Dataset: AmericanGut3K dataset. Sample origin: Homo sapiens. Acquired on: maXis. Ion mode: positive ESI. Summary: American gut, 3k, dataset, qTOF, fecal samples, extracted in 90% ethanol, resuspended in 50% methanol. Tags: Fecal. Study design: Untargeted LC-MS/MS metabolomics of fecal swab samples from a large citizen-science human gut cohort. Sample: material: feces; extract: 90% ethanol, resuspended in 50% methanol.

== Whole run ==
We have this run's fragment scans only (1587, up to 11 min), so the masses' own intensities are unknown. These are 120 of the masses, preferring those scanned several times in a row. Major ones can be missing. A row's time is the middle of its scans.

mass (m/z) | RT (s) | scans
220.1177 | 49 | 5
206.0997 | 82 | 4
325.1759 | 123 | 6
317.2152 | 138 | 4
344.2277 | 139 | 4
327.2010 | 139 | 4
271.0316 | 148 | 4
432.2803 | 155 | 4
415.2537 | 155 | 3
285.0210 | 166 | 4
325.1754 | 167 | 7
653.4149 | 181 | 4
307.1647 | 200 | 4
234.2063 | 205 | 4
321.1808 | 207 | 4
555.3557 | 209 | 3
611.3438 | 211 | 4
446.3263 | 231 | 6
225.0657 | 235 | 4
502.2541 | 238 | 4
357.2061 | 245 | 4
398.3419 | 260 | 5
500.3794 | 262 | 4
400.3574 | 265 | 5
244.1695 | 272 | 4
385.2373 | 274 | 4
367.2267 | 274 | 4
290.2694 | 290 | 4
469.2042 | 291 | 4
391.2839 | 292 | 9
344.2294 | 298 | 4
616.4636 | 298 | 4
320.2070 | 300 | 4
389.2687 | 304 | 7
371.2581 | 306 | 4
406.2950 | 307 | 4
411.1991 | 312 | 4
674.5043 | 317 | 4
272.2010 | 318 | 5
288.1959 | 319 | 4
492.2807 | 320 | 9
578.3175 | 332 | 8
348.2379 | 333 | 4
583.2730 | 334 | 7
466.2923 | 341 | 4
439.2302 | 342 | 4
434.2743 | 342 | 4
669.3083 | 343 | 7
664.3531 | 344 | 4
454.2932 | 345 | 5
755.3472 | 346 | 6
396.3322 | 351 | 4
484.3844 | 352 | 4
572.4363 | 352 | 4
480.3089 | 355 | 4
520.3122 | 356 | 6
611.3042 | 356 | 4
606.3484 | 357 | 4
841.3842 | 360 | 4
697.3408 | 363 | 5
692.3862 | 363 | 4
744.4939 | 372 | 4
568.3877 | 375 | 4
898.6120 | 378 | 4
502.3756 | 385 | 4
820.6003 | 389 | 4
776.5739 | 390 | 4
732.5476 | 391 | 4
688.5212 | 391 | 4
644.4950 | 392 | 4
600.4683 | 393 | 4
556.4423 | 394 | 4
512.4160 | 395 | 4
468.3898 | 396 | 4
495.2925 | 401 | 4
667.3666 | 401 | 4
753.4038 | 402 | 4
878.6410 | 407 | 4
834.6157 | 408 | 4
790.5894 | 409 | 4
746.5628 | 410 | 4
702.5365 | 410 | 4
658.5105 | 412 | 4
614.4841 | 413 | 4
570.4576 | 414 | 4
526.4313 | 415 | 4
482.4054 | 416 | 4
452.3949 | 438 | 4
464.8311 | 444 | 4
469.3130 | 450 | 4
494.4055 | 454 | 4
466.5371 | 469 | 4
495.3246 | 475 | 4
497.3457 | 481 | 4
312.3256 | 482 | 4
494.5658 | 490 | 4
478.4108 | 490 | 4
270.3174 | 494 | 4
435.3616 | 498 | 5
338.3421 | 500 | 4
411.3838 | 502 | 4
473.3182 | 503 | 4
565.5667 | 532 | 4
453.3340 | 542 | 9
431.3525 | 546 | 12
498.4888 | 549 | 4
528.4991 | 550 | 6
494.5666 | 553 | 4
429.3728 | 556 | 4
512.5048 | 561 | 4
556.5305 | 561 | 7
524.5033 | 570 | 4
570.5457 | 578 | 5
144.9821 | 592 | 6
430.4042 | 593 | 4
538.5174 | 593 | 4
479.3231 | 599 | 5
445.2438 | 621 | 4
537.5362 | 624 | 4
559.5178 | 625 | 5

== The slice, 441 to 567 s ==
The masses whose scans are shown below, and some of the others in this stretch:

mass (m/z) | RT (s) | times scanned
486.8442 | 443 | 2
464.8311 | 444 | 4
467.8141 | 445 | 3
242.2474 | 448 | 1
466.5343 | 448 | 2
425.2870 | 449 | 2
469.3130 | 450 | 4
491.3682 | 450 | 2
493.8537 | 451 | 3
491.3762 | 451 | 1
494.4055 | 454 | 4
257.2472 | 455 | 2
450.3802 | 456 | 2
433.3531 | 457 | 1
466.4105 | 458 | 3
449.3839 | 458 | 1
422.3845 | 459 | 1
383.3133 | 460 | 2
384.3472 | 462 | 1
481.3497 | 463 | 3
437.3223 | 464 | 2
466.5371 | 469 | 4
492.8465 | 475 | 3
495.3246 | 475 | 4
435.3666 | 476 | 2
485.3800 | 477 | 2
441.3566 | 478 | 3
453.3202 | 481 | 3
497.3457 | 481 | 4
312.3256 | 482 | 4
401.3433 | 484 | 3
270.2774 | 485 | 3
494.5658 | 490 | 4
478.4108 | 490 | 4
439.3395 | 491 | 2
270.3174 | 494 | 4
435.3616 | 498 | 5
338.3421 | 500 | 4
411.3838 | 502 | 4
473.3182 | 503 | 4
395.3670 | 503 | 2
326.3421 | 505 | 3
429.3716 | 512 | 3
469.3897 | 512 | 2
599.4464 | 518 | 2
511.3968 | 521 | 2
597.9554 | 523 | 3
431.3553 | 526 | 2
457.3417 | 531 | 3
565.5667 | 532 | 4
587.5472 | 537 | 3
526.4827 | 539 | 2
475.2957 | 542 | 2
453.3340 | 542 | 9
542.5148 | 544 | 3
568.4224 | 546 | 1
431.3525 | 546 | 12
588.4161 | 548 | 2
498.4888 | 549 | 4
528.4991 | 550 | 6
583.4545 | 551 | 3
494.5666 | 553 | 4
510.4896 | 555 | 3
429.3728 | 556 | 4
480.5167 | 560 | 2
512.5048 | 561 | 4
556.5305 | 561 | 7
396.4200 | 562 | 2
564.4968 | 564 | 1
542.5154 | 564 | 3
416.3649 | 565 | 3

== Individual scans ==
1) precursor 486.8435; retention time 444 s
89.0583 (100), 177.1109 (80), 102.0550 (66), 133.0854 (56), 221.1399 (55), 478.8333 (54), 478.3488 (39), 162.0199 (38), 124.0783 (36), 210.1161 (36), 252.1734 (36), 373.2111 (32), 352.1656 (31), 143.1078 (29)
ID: Low-mass fragments fit 102.0550 C4H8NO2+. No confident formula. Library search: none.

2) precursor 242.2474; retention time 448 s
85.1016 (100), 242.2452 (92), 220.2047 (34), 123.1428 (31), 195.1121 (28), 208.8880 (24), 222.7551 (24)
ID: Tentative composition C15H32NO+.

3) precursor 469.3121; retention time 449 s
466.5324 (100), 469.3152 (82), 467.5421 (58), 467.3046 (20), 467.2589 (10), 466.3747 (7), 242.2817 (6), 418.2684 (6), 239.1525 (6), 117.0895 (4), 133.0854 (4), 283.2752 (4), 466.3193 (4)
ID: Tentative composition C24H46NaO7+. This ion alone may not settle the call. Some main peaks are unassigned, so the spectrum may be mixed.

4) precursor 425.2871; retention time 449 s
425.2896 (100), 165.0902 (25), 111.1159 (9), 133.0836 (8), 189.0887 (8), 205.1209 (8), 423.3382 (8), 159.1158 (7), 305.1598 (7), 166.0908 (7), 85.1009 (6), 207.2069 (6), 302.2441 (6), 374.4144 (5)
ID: [M+Na]+ of C22H42O6; a weak lead is Span 40, CCCCCCCCCCCCCCCC(=O)OCC(O)C1OCC(O)C1O or something close to it. This scan alone may not settle the call. Confidence 0.64.
Assigned peaks:
- 85.1009 C6H13+
- 111.1159 C8H15+
- 159.1158 C12H15+
- 165.0902 C10H13O2+
- 205.1209 C13H17O2+
- 425.2896 precursor

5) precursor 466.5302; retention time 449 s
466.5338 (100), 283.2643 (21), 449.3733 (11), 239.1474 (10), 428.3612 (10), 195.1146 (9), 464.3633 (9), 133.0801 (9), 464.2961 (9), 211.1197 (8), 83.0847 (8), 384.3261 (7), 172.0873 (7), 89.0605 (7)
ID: Low-mass fragments fit 89.0605 C4H9O2+, 83.0847 C6H11+. Commonly read as 89.0605 (polyethylene glycol unit), though other structures fit. No confident formula. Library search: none.

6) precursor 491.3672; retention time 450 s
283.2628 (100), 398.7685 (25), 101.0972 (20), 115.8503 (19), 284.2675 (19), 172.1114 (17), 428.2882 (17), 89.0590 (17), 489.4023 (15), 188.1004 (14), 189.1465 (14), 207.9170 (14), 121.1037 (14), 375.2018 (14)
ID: Low-mass fragments fit 172.1114 C12H14N+, 89.0590 C4H9O2+. Commonly read as 89.0590 (polyethylene glycol unit), though other structures fit. No confident formula. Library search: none.

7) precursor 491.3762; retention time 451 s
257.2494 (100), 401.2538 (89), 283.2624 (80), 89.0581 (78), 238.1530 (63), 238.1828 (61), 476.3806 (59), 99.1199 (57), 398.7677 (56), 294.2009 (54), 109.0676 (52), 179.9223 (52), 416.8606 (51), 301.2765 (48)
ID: Tentative composition C30H51O5+. This scan alone may not settle the call. Some main peaks are unassigned, so the spectrum may be mixed.

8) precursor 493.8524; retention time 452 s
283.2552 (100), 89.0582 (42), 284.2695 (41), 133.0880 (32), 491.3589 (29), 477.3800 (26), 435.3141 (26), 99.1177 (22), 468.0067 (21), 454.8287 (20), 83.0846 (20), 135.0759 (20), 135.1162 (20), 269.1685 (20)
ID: Low-mass fragments fit 135.1162 C10H15+, 99.1177 C7H15+, 83.0846 C6H11+. No confident formula. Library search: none.

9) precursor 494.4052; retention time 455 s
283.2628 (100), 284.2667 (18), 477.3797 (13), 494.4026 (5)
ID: Composition C26H56NO7+; not identified further. Some main peaks are unassigned, so the spectrum may be mixed.

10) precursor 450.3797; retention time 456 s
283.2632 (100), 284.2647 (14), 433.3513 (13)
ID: Composition C24H52NO6+; not identified further. Some main peaks are unassigned, so the spectrum may be mixed.

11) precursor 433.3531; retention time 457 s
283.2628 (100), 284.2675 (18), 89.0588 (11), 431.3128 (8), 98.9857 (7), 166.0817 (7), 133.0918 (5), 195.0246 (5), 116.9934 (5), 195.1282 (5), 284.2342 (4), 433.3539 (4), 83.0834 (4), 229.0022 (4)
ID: Likely 2-[2-[2-(2-hydroxyethoxy)ethoxy]ethoxy]ethyl hexadecanoate, CCCCCCCCCCCCCCCC(=O)OCCOCCOCCOCCO or a close isomer (C24H48O6, [M+H]+). Confidence 0.75. Class: Fatty Acyls.
Assigned peaks:
- 283.2628 C18H35O2+
- 433.3539 precursor

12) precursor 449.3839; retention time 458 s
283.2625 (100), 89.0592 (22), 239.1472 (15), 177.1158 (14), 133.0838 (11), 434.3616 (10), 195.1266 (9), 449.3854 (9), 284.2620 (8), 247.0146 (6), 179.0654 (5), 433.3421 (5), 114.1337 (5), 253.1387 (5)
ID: Tentative composition C25H53O6+. This scan alone may not settle the call. Some main peaks are unassigned, so the spectrum may be mixed.

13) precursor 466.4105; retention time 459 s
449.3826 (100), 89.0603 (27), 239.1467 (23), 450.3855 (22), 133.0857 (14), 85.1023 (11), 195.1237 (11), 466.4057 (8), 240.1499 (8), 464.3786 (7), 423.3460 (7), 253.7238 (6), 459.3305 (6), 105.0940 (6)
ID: [M+NH4]+ of C25H52O6; a weak lead is CCCCCCCCCCCCCCCOCCOCCOCCOCCOCCO or something close to it. This scan alone may not settle the call. Confidence 0.53.
Assigned peaks:
- 449.3826 C25H53O6+ (NH3 lost)
- 466.4057 precursor

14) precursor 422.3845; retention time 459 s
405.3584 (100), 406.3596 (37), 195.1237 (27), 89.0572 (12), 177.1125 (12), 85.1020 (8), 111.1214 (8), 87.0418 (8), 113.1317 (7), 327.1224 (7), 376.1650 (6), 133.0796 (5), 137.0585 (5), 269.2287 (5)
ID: C23H52NO5+; most likely C23H48O5 as [M+NH4]+. No structure assigned. Confidence 0.90. Class: Organooxygen compounds. This scan alone may not settle the call.
Ranked candidates for C23H48O5 [M+NH4]+:
- 2-[2-[2-(2-pentadecoxyethoxy)ethoxy]ethoxy]ethanol, CCCCCCCCCCCCCCCOCCOCCOCCOCCO (0.48)
- not listed (0.52)
Assigned peaks:
- 85.1020 C6H13+
- 113.1317 C8H17+
- 405.3584 C23H49O5+ (NH3 lost)

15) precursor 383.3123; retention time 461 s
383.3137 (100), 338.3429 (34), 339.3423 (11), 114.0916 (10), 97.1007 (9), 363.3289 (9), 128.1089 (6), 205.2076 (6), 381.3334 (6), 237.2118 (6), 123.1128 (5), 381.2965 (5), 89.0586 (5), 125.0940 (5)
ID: Composition C21H44NaO4+; not identified further. This ion alone may not settle the call.

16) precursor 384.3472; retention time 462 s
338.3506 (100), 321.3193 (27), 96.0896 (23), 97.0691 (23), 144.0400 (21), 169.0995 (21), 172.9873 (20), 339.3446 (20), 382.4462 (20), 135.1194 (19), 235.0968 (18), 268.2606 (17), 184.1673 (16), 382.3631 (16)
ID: Composition C23H46NO3+; not identified further. This scan alone may not settle the call.

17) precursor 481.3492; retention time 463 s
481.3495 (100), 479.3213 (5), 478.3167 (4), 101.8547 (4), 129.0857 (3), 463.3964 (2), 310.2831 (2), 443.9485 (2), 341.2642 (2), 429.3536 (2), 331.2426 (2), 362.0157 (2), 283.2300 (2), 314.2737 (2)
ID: Tentative composition C26H50NaO6+. This ion alone may not settle the call.

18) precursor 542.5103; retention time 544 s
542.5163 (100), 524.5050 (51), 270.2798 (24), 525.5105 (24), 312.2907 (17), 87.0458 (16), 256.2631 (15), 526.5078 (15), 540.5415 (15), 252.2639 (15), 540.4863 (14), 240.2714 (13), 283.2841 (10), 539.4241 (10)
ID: Tentative composition C33H68NO4+. This scan alone may not settle the call.

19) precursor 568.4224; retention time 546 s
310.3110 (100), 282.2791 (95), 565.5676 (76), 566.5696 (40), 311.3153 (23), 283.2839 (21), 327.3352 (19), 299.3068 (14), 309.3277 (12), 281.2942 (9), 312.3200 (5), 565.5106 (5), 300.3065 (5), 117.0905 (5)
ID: Tentative composition C32H58NO7+. This scan alone may not settle the call.

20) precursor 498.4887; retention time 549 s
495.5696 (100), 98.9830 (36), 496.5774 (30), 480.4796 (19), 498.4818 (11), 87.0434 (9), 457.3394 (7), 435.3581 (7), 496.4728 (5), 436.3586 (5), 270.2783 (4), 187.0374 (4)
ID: Composition C31H64NO3+; not identified further. This scan alone may not settle the call. Some main peaks are unassigned, so the spectrum may be mixed.

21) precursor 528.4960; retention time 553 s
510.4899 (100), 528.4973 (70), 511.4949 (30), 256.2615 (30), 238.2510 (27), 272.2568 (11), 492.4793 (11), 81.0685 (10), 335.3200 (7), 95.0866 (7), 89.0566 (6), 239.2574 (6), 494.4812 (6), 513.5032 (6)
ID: A weak lead: Cer 32:0;O3, C32H65NO4, [M+H]+. Confidence 0.51.
Assigned peaks:
- 238.2510 C16H32N+
- 256.2615 C16H34NO+
- 272.2568 C16H34NO2+
- 492.4793 C32H62NO2+ (2 H2O lost)
- 510.4899 C32H64NO3+ (H2O lost)
- 528.4973 precursor

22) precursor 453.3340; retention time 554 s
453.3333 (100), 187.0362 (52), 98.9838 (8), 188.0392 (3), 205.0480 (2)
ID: Tentative composition C28H46NaO3+. Confidence 0.58.
Ranked candidates for C28H46O3 [M+Na]+:
- Cc1c(O)cc2c(c1C=O)OC(C)(CCCC(C)CCCC(C)CCCC(C)C)CC2 (0.11)
- Cc1cc(O)c(C=O)c2c1OC(C)(CCCC(C)CCCC(C)CCCC(C)C)CC2 (0.10)
- CC(=O)c1c(O)ccc2c1OC(C)(CCCC(C)CCCC(C)CCCC(C)C)CC2 (0.06)
- CC(=O)c1cc2c(cc1O)OC(C)(CCCC(C)CCCC(C)CCCC(C)C)CC2 (0.04)
- not listed (0.69)
Assigned peaks:
- 187.0362 C9H8NaO3+
- 453.3333 precursor

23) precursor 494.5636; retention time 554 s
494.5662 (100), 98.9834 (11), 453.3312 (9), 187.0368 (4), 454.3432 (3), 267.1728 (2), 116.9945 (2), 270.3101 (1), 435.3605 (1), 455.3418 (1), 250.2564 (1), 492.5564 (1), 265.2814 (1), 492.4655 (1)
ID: Tentative composition C34H72N+. This scan alone may not settle the call.

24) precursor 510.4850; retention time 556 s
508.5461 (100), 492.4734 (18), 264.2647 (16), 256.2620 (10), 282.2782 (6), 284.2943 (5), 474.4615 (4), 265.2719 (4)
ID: Composition C32H64NO3+; not identified further. This scan alone may not settle the call. Some main peaks are unassigned, so the spectrum may be mixed.

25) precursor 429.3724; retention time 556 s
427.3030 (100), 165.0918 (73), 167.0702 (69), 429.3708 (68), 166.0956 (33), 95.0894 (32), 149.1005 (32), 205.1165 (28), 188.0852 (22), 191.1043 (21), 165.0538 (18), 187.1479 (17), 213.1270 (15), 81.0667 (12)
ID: Tentative composition C29H49O2+. Some main peaks are unassigned, so the spectrum may be mixed.

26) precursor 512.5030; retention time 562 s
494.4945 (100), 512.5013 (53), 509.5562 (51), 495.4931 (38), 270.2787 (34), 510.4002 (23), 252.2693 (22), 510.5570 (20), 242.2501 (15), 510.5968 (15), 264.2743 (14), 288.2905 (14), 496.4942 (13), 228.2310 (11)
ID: C32H66NO3+; most likely C32H65NO3 as [M+H]+. No structure assigned.

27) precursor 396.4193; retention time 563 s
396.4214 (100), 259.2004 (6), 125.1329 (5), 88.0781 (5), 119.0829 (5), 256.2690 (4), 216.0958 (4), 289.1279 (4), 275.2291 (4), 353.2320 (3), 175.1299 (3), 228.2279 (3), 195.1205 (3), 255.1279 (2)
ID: Tentative composition C26H54NO+. This scan alone may not settle the call.

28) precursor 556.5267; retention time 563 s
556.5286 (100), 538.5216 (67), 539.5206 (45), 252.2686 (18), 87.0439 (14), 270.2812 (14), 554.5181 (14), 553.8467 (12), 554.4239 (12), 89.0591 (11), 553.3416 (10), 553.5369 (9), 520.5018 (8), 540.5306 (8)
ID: Composition C34H70NO4+; not identified further. This scan alone may not settle the call.

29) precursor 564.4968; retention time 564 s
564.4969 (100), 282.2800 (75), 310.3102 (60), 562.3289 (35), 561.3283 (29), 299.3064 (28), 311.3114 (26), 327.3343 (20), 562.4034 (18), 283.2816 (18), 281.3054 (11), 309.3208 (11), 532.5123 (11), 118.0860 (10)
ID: Composition C33H67NNaO4+; not identified further. This ion alone may not settle the call.

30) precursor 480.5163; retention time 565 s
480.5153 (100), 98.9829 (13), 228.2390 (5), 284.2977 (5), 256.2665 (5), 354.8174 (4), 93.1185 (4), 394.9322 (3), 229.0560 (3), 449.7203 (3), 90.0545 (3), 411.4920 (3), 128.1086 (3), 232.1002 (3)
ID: Tentative composition C32H66NO+. This scan alone may not settle the call.

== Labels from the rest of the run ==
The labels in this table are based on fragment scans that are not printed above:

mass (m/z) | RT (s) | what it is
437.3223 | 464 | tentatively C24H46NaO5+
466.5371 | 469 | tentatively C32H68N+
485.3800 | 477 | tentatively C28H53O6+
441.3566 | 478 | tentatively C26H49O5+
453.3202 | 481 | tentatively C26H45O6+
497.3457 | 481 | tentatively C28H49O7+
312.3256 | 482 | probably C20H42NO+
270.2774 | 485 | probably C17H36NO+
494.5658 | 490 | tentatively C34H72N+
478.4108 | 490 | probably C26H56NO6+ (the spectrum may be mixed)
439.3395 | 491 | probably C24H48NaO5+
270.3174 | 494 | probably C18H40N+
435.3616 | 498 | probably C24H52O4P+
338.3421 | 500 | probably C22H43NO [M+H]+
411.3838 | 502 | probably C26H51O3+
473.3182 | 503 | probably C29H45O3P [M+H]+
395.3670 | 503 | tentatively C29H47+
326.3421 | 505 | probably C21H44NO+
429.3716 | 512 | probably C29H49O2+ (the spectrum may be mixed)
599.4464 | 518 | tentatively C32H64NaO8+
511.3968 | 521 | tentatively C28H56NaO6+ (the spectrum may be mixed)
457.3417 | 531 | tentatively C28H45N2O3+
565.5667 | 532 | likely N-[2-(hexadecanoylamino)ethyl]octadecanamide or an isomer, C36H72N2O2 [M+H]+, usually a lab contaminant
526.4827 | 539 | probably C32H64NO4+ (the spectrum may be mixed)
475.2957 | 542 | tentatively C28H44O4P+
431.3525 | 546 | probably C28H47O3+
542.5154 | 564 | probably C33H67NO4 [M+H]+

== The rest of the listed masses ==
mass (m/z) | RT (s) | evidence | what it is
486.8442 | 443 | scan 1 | not assigned
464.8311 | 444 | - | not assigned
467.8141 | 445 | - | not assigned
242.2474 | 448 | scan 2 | tentatively C15H32NO+
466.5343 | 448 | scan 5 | not assigned
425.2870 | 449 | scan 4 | tentatively Span 40 or an isomer, C22H42O6 [M+Na]+, usually a lab contaminant
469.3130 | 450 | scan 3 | tentatively C24H46NaO7+ (the spectrum may be mixed)
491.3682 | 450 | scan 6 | not assigned
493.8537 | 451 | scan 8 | not assigned
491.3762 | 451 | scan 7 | tentatively C30H51O5+ (the spectrum may be mixed)
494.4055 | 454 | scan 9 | probably C26H56NO7+ (the spectrum may be mixed)
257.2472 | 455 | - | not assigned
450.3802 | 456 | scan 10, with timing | probably [M+NH4]+ of the molecule that gives 433.3531 (C24H48O6), usually a lab contaminant
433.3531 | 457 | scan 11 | likely 2-[2-[2-(2-hydroxyethoxy)ethoxy]ethoxy]ethyl hexadecanoate or an isomer, C24H48O6 [M+H]+, usually a lab contaminant
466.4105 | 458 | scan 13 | tentatively CCCCCCCCCCCCCCCOCCOCCOCCOCCOCCO or an isomer, C25H52O6 [M+NH4]+, usually a lab contaminant
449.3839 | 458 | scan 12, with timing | probably [M+H]+ of the molecule that gives 466.4105 (tentatively CCCCCCCCCCCCCCCOCCOCCOCCOCCOCCO or an isomer), usually a lab contaminant
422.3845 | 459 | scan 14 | probably C23H48O5 [M+NH4]+
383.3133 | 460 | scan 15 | probably C21H44NaO4+
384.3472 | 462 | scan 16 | probably C23H46NO3+
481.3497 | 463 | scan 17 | tentatively C26H50NaO6+
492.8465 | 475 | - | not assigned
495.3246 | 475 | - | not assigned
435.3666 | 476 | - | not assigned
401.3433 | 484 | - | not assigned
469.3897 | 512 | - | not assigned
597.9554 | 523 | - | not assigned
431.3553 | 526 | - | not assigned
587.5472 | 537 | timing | probably [M+Na]+ of the molecule that gives 565.5667 (likely N-[2-(hexadecanoylamino)ethyl]octadecanamide or an isomer), usually a lab contaminant
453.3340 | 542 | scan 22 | tentatively C28H46NaO3+
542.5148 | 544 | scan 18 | tentatively C33H68NO4+
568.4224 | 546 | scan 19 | tentatively C32H58NO7+
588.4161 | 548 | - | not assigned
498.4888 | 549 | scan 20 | probably C31H64NO3+ (the spectrum may be mixed)
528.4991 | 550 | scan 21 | tentatively Cer 32:0;O3, C32H65NO4 [M+H]+
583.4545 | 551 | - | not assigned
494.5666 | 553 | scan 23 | tentatively C34H72N+
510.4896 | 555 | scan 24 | probably C32H64NO3+ (the spectrum may be mixed)
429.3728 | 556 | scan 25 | tentatively C29H49O2+ (the spectrum may be mixed)
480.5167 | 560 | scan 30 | tentatively C32H66NO+
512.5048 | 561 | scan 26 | probably C32H65NO3 [M+H]+
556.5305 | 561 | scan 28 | probably C34H70NO4+
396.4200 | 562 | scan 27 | tentatively C26H54NO+
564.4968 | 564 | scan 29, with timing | probably [M+Na]+ of the molecule that gives 542.5154 (C33H67NO4)
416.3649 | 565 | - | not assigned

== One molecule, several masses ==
- At 457 s, 2 masses probably come from one molecule, likely 2-[2-[2-(2-hydroxyethoxy)ethoxy]ethoxy]ethyl hexadecanoate or an isomer (C24H48O6), usually a lab contaminant: 433.3531 [M+H]+ and 450.3802 [M+NH4]+.
- At 458 s, 2 masses probably come from one molecule, tentatively CCCCCCCCCCCCCCCOCCOCCOCCOCCOCCO or an isomer (C25H52O6), usually a lab contaminant: 466.4105 [M+NH4]+ and 449.3839 [M+H]+.
- At 532 s, 2 masses probably come from one molecule, likely N-[2-(hexadecanoylamino)ethyl]octadecanamide or an isomer (C36H72N2O2), usually a lab contaminant: 565.5667 [M+H]+ and 587.5472 [M+Na]+.
- At 564 s, 2 masses probably come from one molecule, C33H67NO4: 542.5154 [M+H]+ and 564.4968 [M+Na]+.